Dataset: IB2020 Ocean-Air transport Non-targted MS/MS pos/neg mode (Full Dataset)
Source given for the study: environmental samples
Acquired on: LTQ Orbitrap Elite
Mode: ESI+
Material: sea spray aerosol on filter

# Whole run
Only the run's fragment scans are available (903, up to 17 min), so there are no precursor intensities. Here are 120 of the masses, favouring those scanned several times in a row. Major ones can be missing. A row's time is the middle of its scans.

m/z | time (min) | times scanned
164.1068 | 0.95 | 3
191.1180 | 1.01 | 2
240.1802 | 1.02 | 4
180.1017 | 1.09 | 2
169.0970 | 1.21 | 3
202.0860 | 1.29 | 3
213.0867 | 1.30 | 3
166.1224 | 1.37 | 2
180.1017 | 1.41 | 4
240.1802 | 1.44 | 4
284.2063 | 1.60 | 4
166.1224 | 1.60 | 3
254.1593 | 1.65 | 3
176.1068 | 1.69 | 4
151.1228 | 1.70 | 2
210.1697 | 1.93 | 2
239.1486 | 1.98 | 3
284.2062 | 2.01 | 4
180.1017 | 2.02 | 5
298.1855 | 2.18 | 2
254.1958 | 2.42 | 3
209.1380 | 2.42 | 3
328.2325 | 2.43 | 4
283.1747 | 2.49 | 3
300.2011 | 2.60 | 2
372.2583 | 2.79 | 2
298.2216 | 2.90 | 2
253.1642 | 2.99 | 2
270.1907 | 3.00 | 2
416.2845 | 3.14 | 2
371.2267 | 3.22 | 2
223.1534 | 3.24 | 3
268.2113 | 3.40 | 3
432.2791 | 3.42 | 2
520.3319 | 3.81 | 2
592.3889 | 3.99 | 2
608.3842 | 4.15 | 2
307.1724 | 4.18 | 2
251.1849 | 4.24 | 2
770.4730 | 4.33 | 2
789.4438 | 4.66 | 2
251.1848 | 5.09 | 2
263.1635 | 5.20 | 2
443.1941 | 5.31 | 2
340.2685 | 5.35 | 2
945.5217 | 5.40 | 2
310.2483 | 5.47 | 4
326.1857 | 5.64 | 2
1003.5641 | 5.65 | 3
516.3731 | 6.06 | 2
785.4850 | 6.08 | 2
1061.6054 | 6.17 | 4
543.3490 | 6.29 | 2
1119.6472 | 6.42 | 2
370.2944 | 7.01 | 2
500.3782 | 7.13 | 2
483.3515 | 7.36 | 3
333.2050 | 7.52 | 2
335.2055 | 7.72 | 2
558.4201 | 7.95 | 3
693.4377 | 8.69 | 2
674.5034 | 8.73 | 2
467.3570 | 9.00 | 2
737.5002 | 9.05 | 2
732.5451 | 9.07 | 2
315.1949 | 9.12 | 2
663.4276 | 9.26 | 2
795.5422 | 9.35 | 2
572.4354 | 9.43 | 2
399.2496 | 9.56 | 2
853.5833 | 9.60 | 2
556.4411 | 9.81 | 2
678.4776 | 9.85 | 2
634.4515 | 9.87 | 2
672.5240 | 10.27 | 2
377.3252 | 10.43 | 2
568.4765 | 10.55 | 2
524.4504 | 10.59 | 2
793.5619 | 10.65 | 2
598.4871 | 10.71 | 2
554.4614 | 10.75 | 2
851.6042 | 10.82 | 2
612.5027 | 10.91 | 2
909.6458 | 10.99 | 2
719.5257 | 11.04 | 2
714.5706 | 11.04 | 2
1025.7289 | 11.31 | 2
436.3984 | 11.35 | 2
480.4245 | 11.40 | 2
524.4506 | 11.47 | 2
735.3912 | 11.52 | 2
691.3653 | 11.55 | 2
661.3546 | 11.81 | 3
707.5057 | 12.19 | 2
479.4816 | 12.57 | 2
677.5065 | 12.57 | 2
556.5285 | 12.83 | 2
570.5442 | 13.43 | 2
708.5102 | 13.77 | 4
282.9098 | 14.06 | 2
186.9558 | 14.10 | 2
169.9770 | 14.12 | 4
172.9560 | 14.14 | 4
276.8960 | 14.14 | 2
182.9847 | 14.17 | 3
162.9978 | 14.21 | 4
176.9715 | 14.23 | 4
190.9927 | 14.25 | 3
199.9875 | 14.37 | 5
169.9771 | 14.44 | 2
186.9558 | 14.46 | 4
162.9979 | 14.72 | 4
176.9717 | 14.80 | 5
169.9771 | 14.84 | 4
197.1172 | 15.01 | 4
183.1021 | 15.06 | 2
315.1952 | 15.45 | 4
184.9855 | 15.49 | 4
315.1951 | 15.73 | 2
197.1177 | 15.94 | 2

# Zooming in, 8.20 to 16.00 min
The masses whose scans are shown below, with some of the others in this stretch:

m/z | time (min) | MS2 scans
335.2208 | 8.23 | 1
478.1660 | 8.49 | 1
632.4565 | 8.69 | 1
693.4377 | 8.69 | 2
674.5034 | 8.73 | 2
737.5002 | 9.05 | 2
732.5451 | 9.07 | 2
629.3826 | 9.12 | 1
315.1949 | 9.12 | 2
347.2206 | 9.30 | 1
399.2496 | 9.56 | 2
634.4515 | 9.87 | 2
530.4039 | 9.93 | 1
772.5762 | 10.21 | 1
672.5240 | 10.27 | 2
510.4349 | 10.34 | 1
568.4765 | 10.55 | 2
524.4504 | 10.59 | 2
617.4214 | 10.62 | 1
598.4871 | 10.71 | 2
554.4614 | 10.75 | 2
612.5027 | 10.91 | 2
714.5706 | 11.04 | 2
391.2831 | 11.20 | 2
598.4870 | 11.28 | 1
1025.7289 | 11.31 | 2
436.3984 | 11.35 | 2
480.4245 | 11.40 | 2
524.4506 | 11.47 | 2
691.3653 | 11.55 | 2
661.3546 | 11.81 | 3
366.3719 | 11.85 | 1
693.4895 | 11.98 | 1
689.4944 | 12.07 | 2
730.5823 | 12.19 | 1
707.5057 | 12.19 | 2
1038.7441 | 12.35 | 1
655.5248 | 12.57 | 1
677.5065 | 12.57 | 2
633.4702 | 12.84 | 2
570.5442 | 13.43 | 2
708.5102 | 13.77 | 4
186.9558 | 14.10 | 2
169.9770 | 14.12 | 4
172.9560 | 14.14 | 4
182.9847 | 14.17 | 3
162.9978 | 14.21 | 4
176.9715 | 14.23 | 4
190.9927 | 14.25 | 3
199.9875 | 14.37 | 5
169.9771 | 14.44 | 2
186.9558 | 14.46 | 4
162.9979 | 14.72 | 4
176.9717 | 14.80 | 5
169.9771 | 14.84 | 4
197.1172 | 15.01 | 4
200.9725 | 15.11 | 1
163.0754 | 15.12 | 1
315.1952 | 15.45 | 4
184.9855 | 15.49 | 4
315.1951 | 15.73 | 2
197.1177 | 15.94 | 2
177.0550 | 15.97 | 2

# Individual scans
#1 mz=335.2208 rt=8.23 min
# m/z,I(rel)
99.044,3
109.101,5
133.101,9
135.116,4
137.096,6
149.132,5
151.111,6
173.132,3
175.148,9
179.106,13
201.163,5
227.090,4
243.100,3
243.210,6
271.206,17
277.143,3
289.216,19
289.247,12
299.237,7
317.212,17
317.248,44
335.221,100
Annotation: Likely formula C20H30O4 ([M+H]+, ion C20H31O4+).

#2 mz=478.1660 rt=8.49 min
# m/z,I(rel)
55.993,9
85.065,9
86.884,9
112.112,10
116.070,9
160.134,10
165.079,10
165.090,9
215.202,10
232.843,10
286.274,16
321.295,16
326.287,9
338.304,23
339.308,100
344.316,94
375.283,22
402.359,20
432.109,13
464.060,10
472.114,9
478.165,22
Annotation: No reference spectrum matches. No confident formula. Small ions: 116.070 C5H10NO2+, 112.112 C7H14N+, 85.065 C5H9O+.

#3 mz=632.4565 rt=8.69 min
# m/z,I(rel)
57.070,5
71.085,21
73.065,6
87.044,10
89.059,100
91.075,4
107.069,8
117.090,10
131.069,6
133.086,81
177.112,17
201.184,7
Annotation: Tentatively CCCCCCCCOCCOCCOCCOCCOCCOCCOCCOCCOCCOCCOCCO (C30H62O12, [M+NH4]+). Confidence 0.58.
Candidates for C30H62O12 [M+NH4]+, with the chance of each: 0.58 CCCCCCCCOCCOCCOCCOCCOCCOCCOCCOCCOCCOCCOCCO | 0.42 not listed
Peaks: 57.070 C4H9+ | 71.085 C5H11+ | 73.065 C4H9O+ | 87.044 C4H7O2+ | 89.059 C4H9O2+ | 91.075 C4H11O2+ | 107.069 C4H11O3+ | 117.090 C6H13O2+ | 131.069 C6H11O3+ | 133.086 C6H13O3+ | 177.112 C8H17O4+ | 201.184 C12H25O2+

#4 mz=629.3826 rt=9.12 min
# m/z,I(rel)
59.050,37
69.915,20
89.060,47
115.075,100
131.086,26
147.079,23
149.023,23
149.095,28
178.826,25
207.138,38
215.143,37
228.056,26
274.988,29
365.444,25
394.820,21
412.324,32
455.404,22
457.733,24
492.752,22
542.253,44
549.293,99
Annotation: The ion is C40H53O6+. Another ion of the same compound would help confirm this.

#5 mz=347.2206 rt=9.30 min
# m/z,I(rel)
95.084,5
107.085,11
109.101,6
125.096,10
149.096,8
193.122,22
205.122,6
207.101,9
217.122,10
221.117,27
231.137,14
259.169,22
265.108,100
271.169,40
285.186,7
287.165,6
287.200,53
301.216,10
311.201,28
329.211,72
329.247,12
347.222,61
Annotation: The ion is C21H31O4+. Confidence 1.00.
Peaks: 107.085 C8H11+ | 109.101 C8H13+ | 125.096 C8H13O+ | 149.096 C10H13O+ | 193.122 C12H17O2+ | 205.122 C13H17O2+ | 207.101 C12H15O3+ | 217.122 C14H17O2+ | 221.117 C13H17O3+ | 231.137 C15H19O2+ | 259.169 C17H23O2+ (C4H8O2 lost) | 271.169 C18H23O2+ (C3H8O2 lost) | 287.200 C19H27O2+ (C2H4O2 lost) | 311.201 C21H27O2+ (2 H2O lost) | 329.211 C21H29O3+ (H2O lost) | 347.222 precursor

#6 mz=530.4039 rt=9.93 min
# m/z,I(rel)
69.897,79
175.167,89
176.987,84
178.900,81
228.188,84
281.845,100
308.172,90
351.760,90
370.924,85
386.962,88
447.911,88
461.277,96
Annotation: The ion is C29H56NO7+. This scan alone may not settle the call.

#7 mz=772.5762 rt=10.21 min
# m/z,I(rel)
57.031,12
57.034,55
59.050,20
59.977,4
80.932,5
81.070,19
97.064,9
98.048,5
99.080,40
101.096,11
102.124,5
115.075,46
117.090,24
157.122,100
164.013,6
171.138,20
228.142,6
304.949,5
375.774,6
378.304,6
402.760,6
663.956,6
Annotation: Likely formula C39H78O13 ([M+NH4]+, ion C39H82NO13+). Confidence 0.76.
Candidates for C39H78O13 [M+NH4]+, with the chance of each: 0.13 C=CCOCC(C)OCC(C)OCC(C)OCC(C)OCC(C)OCC(C)OCC(C)OCC(C)OCC(C)OCC(C)OCC(C)OCC(C)O (in silico) | 0.06 C=CCOC(C)COC(C)COC(C)COC(C)COC(C)COC(C)COC(C)COC(C)COC(C)COC(C)COC(C)COC(C)CO (in silico) | 0.81 not listed
Peaks: 57.034 C3H5O+ | 59.050 C3H7O+ | 81.070 C6H9+ | 97.064 C6H9O+ | 99.080 C6H11O+ | 101.096 C6H13O+ | 115.075 C6H11O2+ | 117.090 C6H13O2+ | 157.122 C9H17O2+ | 171.138 C10H19O2+

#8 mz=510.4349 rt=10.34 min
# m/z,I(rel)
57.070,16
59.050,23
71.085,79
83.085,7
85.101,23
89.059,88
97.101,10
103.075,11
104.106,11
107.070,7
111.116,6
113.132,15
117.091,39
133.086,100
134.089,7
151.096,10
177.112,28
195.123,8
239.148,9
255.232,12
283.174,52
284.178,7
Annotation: [M+NH4]+ of C27H56O7; a weak lead is CCCCCCCCCCCCCCCOCCOCCOCCOCCOCCOCCO or something close to it. Confidence 0.57. Likely class: Organooxygen compounds.
Peaks: 57.070 C4H9+ | 59.050 C3H7O+ | 71.085 C5H11+ | 83.085 C6H11+ | 85.101 C6H13+ | 97.101 C7H13+ | 103.075 C5H11O2+ | 107.070 C4H11O3+ | 111.116 C8H15+ | 113.132 C8H17+ | 117.091 C6H13O2+ | 151.096 C6H15O4+ | 195.123 C8H19O5+ | 239.148 C10H23O6+ | 255.232 C16H31O2+ | 283.174 C12H27O7+

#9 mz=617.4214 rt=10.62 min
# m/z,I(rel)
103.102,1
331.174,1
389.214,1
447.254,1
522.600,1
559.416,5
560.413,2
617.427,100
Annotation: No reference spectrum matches. No confident formula.

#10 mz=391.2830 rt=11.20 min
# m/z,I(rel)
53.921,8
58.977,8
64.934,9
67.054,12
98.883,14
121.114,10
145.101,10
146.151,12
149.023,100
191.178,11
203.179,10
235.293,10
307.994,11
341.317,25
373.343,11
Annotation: Likely formula C24H38O4 ([M+H]+, ion C24H39O4+). Confidence 0.83.
Candidates for C24H38O4 [M+H]+, with the chance of each: 0.04 Dioctyl Phthalate, CCCCCCCCOC(=O)c1ccccc1C(=O)OCCCCCCCC | 0.04 Diisooctyl phthalate, CC(C)CCCCCOC(=O)c1ccccc1C(=O)OCCCCCC(C)C | 0.03 Di-n-2-propylpentylphthalate, CCCC(CCC)COC(=O)c1ccccc1C(=O)OCC(CCC)CCC | 0.89 not listed
Peaks: 67.054 C5H7+ | 145.101 C11H13+ | 149.023 C8H5O3+ | 191.178 C14H23+ | 203.179 C15H23+

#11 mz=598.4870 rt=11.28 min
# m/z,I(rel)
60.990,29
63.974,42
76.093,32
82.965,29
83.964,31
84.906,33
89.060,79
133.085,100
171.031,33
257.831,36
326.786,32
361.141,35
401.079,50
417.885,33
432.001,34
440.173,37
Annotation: Tentative composition C31H68NO9+.

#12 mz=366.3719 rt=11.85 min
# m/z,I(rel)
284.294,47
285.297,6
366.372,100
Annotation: [M+H]+ of C24H47NO; a weak lead is N-cyclohexyloctadecanamide, CCCCCCCCCCCCCCCCCC(=O)NC1CCCCC1 or something close to it. Confidence 0.66.
Peaks: 284.294 C18H38NO+ (C6H10 lost) | 366.372 precursor

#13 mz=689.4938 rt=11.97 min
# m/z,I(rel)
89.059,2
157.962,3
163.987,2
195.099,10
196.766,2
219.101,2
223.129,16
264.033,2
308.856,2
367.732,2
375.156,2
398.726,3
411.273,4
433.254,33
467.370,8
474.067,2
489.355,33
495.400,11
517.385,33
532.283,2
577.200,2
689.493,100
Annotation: Tentative composition C39H70NaO8+.
Peaks: 195.099 C9H16NaO3+ | 219.101 C13H15O3+ | 223.129 C11H20NaO3+ | 411.273 C23H39O6+ | 433.254 C23H38NaO6+ | 467.370 C26H52NaO5+ | 495.400 C28H56NaO5+ | 517.385 C30H54NaO5+ | 689.493 precursor

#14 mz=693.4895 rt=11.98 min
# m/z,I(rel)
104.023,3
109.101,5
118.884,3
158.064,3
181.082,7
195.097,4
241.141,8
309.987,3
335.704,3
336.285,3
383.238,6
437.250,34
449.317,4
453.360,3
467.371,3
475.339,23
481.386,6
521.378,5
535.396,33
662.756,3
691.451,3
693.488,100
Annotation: Tentative composition C38H70NaO9+. Confidence 0.51.
Peaks: 109.101 C8H13+ | 181.082 C8H14NaO3+ | 241.141 C11H22NaO4+ | 383.238 C19H36NaO6+ | 437.250 C22H38NaO7+ | 467.371 C28H51O5+ | 475.339 C27H48NaO5+ | 481.386 C27H54NaO5+ | 521.378 C29H54NaO6+ | 693.488 precursor

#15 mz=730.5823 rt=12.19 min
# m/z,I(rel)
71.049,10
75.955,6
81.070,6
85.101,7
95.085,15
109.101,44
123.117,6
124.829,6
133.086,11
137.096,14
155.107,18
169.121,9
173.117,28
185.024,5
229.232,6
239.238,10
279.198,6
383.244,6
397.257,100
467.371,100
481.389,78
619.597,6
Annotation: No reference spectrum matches. Candidate ion formulas, none certain: C41H80NO9+ 0.57. Top candidate: [M+H]+ of C41H79NO9. Under C41H80NO9+: peaks explained: 481.389 C29H53O5+, 467.371 C28H51O5+, 397.257 C22H37O6+, 173.117 C9H17O3+, 169.121 C10H17O2+, 155.107 C9H15O2+, 137.096 C9H13O+, 123.117 C9H15+, 109.101 C8H13+, 95.085 C7H11+, 85.101 C6H13+, 81.070 C6H9+, 71.049 C4H7O+.

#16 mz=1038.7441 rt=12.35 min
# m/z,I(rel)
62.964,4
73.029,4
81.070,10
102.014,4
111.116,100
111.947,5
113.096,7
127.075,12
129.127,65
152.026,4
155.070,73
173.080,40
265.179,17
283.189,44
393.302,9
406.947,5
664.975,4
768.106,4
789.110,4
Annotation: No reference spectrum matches. No confident formula. Small ions: 173.080 C8H13O4+, 155.070 C8H11O3+, 129.127 C8H17O+, 127.075 C7H11O2+, 113.096 C7H13O+, 111.116 C8H15+, 81.070 C6H9+.

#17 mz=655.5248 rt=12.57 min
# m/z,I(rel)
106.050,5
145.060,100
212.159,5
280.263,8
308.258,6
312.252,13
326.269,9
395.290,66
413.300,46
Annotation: Likely formula C37H70N2O7 ([M+H]+, ion C37H71N2O7+). Confidence 0.97. Likely class: Carboxylic acids and derivatives.
Peaks: 106.050 C3H8NO3+ | 145.060 C5H9N2O3+ | 280.263 C18H34NO+ | 308.258 C19H34NO2+ | 312.252 C18H34NO3+ | 395.290 C22H39N2O4+ | 413.300 C22H41N2O5+

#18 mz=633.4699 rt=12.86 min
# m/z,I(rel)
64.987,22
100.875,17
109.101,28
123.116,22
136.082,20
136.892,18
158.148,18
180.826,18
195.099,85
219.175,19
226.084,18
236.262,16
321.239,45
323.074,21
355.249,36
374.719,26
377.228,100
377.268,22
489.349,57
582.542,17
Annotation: Tentative composition C36H66NaO7+.
Peaks: 109.101 C8H13+ | 123.116 C9H15+ | 195.099 C9H16NaO3+ | 321.239 C18H34NaO3+ | 377.228 C20H34NaO5+ | 377.268 C23H37O4+

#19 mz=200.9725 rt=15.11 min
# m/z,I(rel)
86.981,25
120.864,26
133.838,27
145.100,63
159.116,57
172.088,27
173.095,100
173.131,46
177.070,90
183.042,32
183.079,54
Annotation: Reads as inorganic or metal-containing ion. This scan alone may not settle the call. Confidence 0.66.

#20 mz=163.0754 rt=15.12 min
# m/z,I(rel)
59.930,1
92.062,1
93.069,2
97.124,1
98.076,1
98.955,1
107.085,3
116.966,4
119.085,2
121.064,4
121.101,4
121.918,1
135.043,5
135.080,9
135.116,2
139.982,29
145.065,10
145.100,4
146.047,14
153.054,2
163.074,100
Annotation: Tentative composition C10H11O2+. The call may need more than this one scan.

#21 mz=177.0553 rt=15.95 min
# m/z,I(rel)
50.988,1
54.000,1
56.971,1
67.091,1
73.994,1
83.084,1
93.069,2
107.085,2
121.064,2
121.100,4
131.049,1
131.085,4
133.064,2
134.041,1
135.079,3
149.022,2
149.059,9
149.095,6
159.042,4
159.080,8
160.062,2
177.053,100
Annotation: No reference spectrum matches. No confident formula. Precursor loses CO to 149.059.

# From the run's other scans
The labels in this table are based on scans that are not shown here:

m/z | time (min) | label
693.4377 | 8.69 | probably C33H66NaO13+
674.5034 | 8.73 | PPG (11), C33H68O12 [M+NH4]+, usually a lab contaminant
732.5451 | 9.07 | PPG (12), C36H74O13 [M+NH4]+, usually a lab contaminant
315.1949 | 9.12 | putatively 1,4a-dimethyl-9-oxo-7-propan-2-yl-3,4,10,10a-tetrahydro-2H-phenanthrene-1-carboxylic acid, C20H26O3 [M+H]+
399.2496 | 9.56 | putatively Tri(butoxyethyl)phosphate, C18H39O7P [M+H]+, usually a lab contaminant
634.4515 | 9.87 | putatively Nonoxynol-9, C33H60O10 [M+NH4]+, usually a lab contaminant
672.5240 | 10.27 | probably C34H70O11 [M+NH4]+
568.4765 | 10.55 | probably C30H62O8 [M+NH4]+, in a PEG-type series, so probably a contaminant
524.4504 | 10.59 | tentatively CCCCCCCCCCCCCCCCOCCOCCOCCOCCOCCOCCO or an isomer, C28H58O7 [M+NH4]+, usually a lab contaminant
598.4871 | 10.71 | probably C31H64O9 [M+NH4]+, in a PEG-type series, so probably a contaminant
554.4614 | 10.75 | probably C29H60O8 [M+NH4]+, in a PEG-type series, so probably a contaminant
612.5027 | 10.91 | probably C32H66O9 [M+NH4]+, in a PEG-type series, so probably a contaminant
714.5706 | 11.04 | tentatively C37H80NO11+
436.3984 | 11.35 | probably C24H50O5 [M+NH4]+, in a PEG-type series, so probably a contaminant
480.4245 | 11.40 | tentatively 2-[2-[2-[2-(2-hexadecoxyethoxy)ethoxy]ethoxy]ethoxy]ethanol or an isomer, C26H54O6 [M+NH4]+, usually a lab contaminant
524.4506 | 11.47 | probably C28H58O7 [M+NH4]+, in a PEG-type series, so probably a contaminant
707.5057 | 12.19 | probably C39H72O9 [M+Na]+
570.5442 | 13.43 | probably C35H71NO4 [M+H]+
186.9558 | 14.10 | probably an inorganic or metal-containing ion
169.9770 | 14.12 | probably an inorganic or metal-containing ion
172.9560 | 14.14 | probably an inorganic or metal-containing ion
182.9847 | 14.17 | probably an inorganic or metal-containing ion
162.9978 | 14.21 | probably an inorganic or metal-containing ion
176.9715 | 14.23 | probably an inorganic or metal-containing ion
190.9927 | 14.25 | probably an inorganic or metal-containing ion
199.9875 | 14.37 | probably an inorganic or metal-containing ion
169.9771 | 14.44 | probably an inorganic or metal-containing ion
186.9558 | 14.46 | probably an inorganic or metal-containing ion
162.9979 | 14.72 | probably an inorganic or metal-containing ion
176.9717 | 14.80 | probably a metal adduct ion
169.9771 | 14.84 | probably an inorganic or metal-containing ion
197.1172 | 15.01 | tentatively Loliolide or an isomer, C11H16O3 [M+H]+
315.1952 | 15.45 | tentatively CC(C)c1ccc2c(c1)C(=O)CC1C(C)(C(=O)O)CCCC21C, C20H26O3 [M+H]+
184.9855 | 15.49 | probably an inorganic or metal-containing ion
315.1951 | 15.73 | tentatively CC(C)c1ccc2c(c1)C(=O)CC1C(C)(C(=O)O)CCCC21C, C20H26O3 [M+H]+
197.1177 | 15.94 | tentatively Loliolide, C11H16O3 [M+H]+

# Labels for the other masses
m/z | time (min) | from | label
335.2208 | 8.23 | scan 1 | probably C20H30O4 [M+H]+
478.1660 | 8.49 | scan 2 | unknown
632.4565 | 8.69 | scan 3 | tentatively CCCCCCCCOCCOCCOCCOCCOCCOCCOCCOCCOCCOCCOCCO, C30H62O12 [M+NH4]+, usually a lab contaminant
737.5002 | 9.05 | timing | probably [M+Na]+ of the molecule that gives 732.5451 (PPG (12)), usually a lab contaminant
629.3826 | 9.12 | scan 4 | probably C40H53O6+
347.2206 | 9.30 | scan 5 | C21H31O4+
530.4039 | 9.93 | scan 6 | probably C29H56NO7+
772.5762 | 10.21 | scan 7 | probably C39H78O13 [M+NH4]+
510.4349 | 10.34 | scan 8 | tentatively CCCCCCCCCCCCCCCOCCOCCOCCOCCOCCOCCO or an isomer, C27H56O7 [M+NH4]+, usually a lab contaminant
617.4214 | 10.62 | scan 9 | unknown
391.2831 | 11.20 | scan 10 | probably C24H38O4 [M+H]+
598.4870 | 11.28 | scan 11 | tentatively C31H68NO9+, in a PEG-type series, so probably a contaminant
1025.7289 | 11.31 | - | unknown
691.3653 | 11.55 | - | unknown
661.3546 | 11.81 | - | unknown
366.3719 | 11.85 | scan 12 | tentatively N-cyclohexyloctadecanamide or an isomer, C24H47NO [M+H]+, usually a lab contaminant
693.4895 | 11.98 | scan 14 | tentatively C38H70NaO9+
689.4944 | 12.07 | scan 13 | tentatively C39H70NaO8+
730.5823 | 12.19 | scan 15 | unknown
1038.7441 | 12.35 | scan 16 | unknown
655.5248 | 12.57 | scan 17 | probably C37H70N2O7 [M+H]+
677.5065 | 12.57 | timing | probably [M+Na]+ of the molecule that gives 655.5248 (C37H70N2O7)
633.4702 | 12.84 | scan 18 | tentatively C36H66NaO7+
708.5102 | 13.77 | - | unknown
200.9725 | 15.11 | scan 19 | probably an inorganic or metal-containing ion
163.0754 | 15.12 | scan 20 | tentatively C10H11O2+
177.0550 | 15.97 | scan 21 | unknown

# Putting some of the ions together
- At 9.07 min, 2 masses probably come from one molecule, PPG (12) (C36H74O13), usually a lab contaminant: 732.5451 [M+NH4]+ and 737.5002 [M+Na]+.
- At 12.57 min, 2 masses probably come from one molecule, C37H70N2O7: 655.5248 [M+H]+ and 677.5065 [M+Na]+.